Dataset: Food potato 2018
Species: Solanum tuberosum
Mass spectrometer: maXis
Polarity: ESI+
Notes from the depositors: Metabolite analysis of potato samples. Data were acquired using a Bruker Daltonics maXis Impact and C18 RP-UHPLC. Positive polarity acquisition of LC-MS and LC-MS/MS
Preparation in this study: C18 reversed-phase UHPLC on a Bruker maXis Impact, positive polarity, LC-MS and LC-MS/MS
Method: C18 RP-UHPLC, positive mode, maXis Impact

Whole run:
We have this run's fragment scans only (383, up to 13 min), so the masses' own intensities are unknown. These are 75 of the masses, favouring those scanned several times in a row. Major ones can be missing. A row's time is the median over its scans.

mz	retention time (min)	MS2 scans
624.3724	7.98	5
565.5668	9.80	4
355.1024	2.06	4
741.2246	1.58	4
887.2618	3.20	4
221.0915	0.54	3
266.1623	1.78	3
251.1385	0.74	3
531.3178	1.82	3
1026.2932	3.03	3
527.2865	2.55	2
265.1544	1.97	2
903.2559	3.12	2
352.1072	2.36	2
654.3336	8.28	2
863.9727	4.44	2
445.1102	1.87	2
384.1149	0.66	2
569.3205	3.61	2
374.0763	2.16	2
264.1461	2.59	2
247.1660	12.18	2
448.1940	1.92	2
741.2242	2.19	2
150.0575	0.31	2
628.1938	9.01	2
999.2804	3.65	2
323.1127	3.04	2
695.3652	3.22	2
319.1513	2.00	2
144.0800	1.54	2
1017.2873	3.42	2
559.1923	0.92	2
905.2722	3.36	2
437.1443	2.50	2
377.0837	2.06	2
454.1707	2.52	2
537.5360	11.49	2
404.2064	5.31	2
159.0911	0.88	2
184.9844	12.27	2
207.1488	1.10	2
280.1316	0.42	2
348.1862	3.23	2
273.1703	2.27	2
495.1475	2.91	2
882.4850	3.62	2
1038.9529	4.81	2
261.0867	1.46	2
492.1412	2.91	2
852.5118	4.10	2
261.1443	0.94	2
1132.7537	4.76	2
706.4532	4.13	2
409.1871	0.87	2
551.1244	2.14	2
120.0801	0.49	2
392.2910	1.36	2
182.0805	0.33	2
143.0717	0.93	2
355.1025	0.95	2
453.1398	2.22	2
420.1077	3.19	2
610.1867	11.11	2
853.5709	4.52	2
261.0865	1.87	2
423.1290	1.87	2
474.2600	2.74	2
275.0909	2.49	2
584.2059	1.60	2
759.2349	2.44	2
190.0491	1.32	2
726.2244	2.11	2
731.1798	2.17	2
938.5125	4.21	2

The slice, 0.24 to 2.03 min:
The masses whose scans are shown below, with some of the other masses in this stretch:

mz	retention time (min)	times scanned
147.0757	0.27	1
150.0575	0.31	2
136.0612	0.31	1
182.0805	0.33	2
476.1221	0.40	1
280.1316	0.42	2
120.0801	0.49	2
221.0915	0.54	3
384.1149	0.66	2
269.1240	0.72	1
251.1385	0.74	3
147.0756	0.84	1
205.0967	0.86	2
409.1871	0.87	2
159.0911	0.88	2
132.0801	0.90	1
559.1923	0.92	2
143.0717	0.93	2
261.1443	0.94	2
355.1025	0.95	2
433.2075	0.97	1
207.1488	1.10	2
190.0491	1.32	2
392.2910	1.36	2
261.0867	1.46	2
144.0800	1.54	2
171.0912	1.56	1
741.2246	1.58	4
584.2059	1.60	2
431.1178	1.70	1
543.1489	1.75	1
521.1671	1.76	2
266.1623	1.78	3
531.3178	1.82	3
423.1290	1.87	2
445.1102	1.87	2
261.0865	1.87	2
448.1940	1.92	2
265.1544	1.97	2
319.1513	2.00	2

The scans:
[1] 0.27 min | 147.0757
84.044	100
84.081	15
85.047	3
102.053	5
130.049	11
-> C5H10N2O3, seen as [M+H]+. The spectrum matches Glutamine, N=C(O)CCC(N)C(=O)O (MSI level 2).
Fragment ions: 84.044 C4H6NO+ loss of CH5NO2 | 102.053 C4H8NO2+ loss of CH3NO | 130.049 C5H8NO3+ loss of NH3

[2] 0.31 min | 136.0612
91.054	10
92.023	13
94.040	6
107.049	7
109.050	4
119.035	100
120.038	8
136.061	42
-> Composition C5H6N5+; not identified further. Estimated probability 1.00. Likely class: Imidazopyrimidines.
Fragment ions: 92.023 C4H2N3+ loss of CH4N2 | 94.040 C4H4N3+ loss of CH2N2 | 119.035 C5H3N4+ loss of NH3 | 136.061 C5H6N5+ (precursor)

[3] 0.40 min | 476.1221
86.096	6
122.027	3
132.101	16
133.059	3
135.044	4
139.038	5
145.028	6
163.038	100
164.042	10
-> Composition C19H26NO11S+; not identified further. Estimated probability 0.97. Likely class: Carboxylic acids and derivatives.
Fragment ions: 86.096 C5H12N+ | 132.101 C6H14NO2+ | 139.038 C7H7O3+ | 145.028 C9H5O2+ | 163.038 C9H7O3+

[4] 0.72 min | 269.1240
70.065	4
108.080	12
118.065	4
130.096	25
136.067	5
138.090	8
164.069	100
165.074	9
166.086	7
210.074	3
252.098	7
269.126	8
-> Likely formula C11H16N4O4 ([M+H]+, ion C11H17N4O4+). Estimated probability 0.94.
Fragment ions: 70.065 C4H8N+ loss of C7H9N3O4 | 108.080 C7H10N+ loss of C4H7N3O4 | 130.096 C5H12N3O+ loss of C6H5NO3 | 138.090 C8H12NO+ loss of C3H5N3O3 | 164.069 C9H10NO2+ loss of C2H7N3O2 | 166.086 C9H12NO2+ loss of C2H5N3O2 | 252.098 C11H14N3O4+ loss of NH3 | 269.126 C11H17N4O4+ (precursor)

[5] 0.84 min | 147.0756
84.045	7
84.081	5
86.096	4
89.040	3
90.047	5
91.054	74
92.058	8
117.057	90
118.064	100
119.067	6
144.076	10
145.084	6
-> Low-mass fragments fit 84.045 C4H6NO+.

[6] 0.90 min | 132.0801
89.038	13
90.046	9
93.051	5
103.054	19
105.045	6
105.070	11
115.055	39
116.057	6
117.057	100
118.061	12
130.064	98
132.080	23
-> Composition C9H10N+; not identified further. Possibly formed in the source. Estimated probability 1.00.
Fragment ions: 89.038 C7H5+ loss of C2H5N | 103.054 C8H7+ loss of CH3N | 105.070 C8H9+ loss of HCN | 115.055 C9H7+ loss of NH3 | 132.080 C9H10N+ (precursor)

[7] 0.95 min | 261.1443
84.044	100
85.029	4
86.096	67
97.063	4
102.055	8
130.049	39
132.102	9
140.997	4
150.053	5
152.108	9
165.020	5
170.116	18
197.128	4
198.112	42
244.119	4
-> Formula C11H20N2O5, ion [M+H]+. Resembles gamma-Glutamylleucine (OC(CCC(N)C(=O)O)=NC(CC(C)C)C(=O)O) but not peak for peak; possibly an isomer.
Fragment ions: 84.044 C4H6NO+ loss of C7H15NO4 | 86.096 C5H12N+ loss of C6H9NO5 | 97.063 C6H9O+ loss of C5H12N2O4 | 130.049 C5H8NO3+ loss of C6H13NO2 | 132.102 C6H14NO2+ loss of C5H7NO3 | 170.116 C9H16NO2+ loss of C2H5NO3 | 197.128 C10H17N2O2+ loss of CH2O2 + H2O | 198.112 C10H16NO3+ loss of CH5NO2

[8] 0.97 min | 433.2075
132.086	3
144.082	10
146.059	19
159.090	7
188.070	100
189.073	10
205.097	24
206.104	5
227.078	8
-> Likely formula C21H28N4O6 ([M+H]+, ion C21H29N4O6+). Estimated probability 0.97.
Fragment ions: 146.059 C9H8NO+ | 159.090 C10H11N2+ | 188.070 C11H10NO2+ | 205.097 C11H13N2O2+

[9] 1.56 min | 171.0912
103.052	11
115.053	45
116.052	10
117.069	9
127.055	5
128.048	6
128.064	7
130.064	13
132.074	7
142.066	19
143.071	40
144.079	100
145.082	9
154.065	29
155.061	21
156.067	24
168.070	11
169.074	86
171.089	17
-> Likely formula C11H10N2 ([M+H]+, ion C11H11N2+). Estimated probability 0.95.
Fragment ions: 103.052 C8H7+ loss of C3H4N2 | 115.053 C9H7+ loss of C2H4N2 | 117.069 C9H9+ loss of C2H2N2 | 128.048 C9H6N+ loss of C2H5N | 130.064 C9H8N+ loss of C2H3N | 144.079 C10H10N+ loss of HCN | 154.065 C11H8N+ loss of NH3 | 171.089 C11H11N2+ (precursor)
Candidates for C11H10N2 [M+H]+, with the chance of each: 2,5-dihydro-1H-pyrido[4,3-b]indole, C1=Cc2[nH]c3ccccc3c2CN1 0.06 | 3,9-dihydro-2H-pyrido[3,4-b]indole, C1=c2[nH]c3ccccc3c2=CCN1 0.05 | not listed 0.89

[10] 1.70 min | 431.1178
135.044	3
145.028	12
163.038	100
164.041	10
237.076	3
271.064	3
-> Likely formula C18H22O12 ([M+H]+, ion C18H23O12+). Estimated probability 0.80.
Fragment ions: 145.028 C9H5O2+ | 163.038 C9H7O3+

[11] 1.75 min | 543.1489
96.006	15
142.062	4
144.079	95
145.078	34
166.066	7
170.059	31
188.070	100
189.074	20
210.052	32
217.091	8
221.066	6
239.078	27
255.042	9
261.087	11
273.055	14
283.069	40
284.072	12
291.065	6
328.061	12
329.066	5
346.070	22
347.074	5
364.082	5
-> Best ion formula, uncertain: C26H24N4NaO8+. This ion alone may not settle the call. Estimated probability 0.79.
Fragment ions: 96.006 C2H3NNaO2+ | 142.062 C8H9NNa+ | 144.079 C10H10N+ | 170.059 C11H8NO+ | 188.070 C11H10NO2+ | 346.070 C20H12NO5+ loss of C6H12N3NaO3

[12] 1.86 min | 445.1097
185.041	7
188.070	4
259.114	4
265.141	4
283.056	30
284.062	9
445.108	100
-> Best ion formula, uncertain: C20H22NaO10+. Estimated probability 0.65.
Fragment ions: 185.041 C6H10NaO5+ | 283.056 C14H12NaO5+ loss of C6H10O5 | 445.108 C20H22NaO10+ (precursor)

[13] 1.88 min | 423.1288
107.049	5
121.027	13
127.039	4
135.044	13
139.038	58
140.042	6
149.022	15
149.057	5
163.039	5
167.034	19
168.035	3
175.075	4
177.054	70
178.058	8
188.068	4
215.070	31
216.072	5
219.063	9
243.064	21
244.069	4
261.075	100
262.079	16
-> Likely formula C20H22O10 ([M+H]+, ion C20H23O10+). Estimated probability 0.97. Likely class: Stilbenes.
Fragment ions: 107.049 C7H7O+ | 121.027 C7H5O2+ | 135.044 C8H7O2+ | 139.038 C7H7O3+ | 149.022 C8H5O3+ | 163.039 C9H7O3+ | 167.034 C8H7O4+ | 175.075 C11H11O2+ | 177.054 C10H9O3+ | 215.070 C13H11O3+ | 219.063 C12H11O4+ | 243.064 C14H11O4+ loss of C6H12O6 | 261.075 C14H13O5+ loss of C6H10O5
Candidates for C20H22O10 [M+H]+, with the chance of each: O=C(Cc1ccc(O)cc1)c1c(O)cc(OC2OC(CO)C(O)C(O)C2O)cc1O (in silico) 0.08 | O=C(Cc1ccc(O)cc1)c1c(O)cc(O)cc1OC1OC(CO)C(O)C(O)C1O (in silico) 0.05 | not listed 0.87

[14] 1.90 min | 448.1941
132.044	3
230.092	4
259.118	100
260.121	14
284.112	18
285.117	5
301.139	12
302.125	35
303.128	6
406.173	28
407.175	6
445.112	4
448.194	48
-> Tentatively NC1=NC2NCC(CNc3ccc(C(=O)NC(CCC(=O)O)C(=O)O)cc3)NC2C(=O)N1 (C19H25N7O6, [M+H]+). Estimated probability 0.58. Likely class: Carboxylic acids and derivatives.
Fragment ions: 230.092 C12H12N3O2+ | 406.173 C18H24N5O6+ loss of CH2N2 | 448.194 C19H26N7O6+ (precursor)
Candidates for C19H25N7O6 [M+H]+, with the chance of each: NC1=NC2NCC(CNc3ccc(C(=O)NC(CCC(=O)O)C(=O)O)cc3)NC2C(=O)N1 0.58 | not listed 0.42

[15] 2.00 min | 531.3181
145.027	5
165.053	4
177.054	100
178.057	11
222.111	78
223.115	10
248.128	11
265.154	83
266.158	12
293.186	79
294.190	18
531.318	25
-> Likely Kukoamine A, O=C(CCc1ccc(O)c(O)c1)NCCCNCCCCNCCCNC(=O)CCc1ccc(O)c(O)c1 (C28H42N4O6, [M+H]+). Estimated probability 0.71.
Fragment ions: 145.027 C9H5O2+ | 177.054 C10H9O3+ | 222.111 C12H16NO3+ (*CCCNC(=O)CCc1ccc(O)c(O)c1) | 248.128 C14H18NO3+ | 265.154 C14H21N2O3+ (*CCNCCCNC(=O)CCc1ccc(O)c(O)c1) | 293.186 C16H25N2O3+ (*CCCCNCCCNC(=O)CCc1ccc(O)c(O)c1) | 531.318 C28H43N4O6+ (precursor)
Candidates for C28H42N4O6 [M+H]+, with the chance of each: Kukoamine A, O=C(CCc1ccc(O)c(O)c1)NCCCNCCCCNCCCNC(=O)CCc1ccc(O)c(O)c1 0.71 | Kukoamine B, NCCCN(CCCCNCCCNC(=O)CCc1ccc(O)c(O)c1)C(=O)CCc1ccc(O)c(O)c1 0.17 | not listed 0.12

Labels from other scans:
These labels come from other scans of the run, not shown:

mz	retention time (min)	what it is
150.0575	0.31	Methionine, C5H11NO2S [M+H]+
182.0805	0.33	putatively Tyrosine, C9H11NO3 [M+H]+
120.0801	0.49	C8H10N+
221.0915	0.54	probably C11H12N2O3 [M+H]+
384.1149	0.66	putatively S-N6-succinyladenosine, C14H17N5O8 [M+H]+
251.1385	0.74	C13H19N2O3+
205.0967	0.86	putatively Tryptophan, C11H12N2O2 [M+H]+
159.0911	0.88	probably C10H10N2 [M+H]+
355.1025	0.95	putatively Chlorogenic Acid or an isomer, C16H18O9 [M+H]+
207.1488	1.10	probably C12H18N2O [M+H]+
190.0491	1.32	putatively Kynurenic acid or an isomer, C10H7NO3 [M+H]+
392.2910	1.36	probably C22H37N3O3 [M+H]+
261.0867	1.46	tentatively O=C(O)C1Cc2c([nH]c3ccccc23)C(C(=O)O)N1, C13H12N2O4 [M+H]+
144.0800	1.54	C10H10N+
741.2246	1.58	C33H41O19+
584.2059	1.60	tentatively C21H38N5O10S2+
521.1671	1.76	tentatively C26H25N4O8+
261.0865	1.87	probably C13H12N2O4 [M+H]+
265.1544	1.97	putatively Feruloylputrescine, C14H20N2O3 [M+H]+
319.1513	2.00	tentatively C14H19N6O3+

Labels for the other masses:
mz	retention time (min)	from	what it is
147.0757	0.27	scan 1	putatively Glutamine, C5H10N2O3 [M+H]+
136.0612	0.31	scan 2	C5H6N5+
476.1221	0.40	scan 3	C19H26NO11S+
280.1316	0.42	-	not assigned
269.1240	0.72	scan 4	probably C11H16N4O4 [M+H]+
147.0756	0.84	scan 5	not assigned
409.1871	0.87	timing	probably [2M+H]+ of the molecule that gives 205.0967 (putatively Tryptophan)
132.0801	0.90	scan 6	C9H10N+
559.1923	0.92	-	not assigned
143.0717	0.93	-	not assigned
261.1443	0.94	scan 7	tentatively gamma-Glutamylleucine or an isomer, C11H20N2O5 [M+H]+
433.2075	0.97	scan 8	probably C21H28N4O6 [M+H]+
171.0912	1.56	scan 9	probably C11H10N2 [M+H]+
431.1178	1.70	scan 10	probably C18H22O12 [M+H]+
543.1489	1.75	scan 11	tentatively C26H24N4NaO8+
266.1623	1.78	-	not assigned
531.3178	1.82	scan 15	likely Kukoamine A, C28H42N4O6 [M+H]+
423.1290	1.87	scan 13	probably C20H22O10 [M+H]+
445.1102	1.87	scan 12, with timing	probably [M+Na]+ of the molecule that gives 423.1290 (C20H22O10)
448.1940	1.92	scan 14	tentatively NC1=NC2NCC(CNc3ccc(C(=O)NC(CCC(=O)O)C(=O)O)cc3)NC2C(=O)N1, C19H25N7O6 [M+H]+

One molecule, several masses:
- At 0.86 min, 2 masses probably come from one molecule, putatively Tryptophan (C11H12N2O2): 205.0967 [M+H]+ and 409.1871 [2M+H]+.
- At 1.87 min, 2 masses probably come from one molecule, C20H22O10: 423.1290 [M+H]+ and 445.1102 [M+Na]+.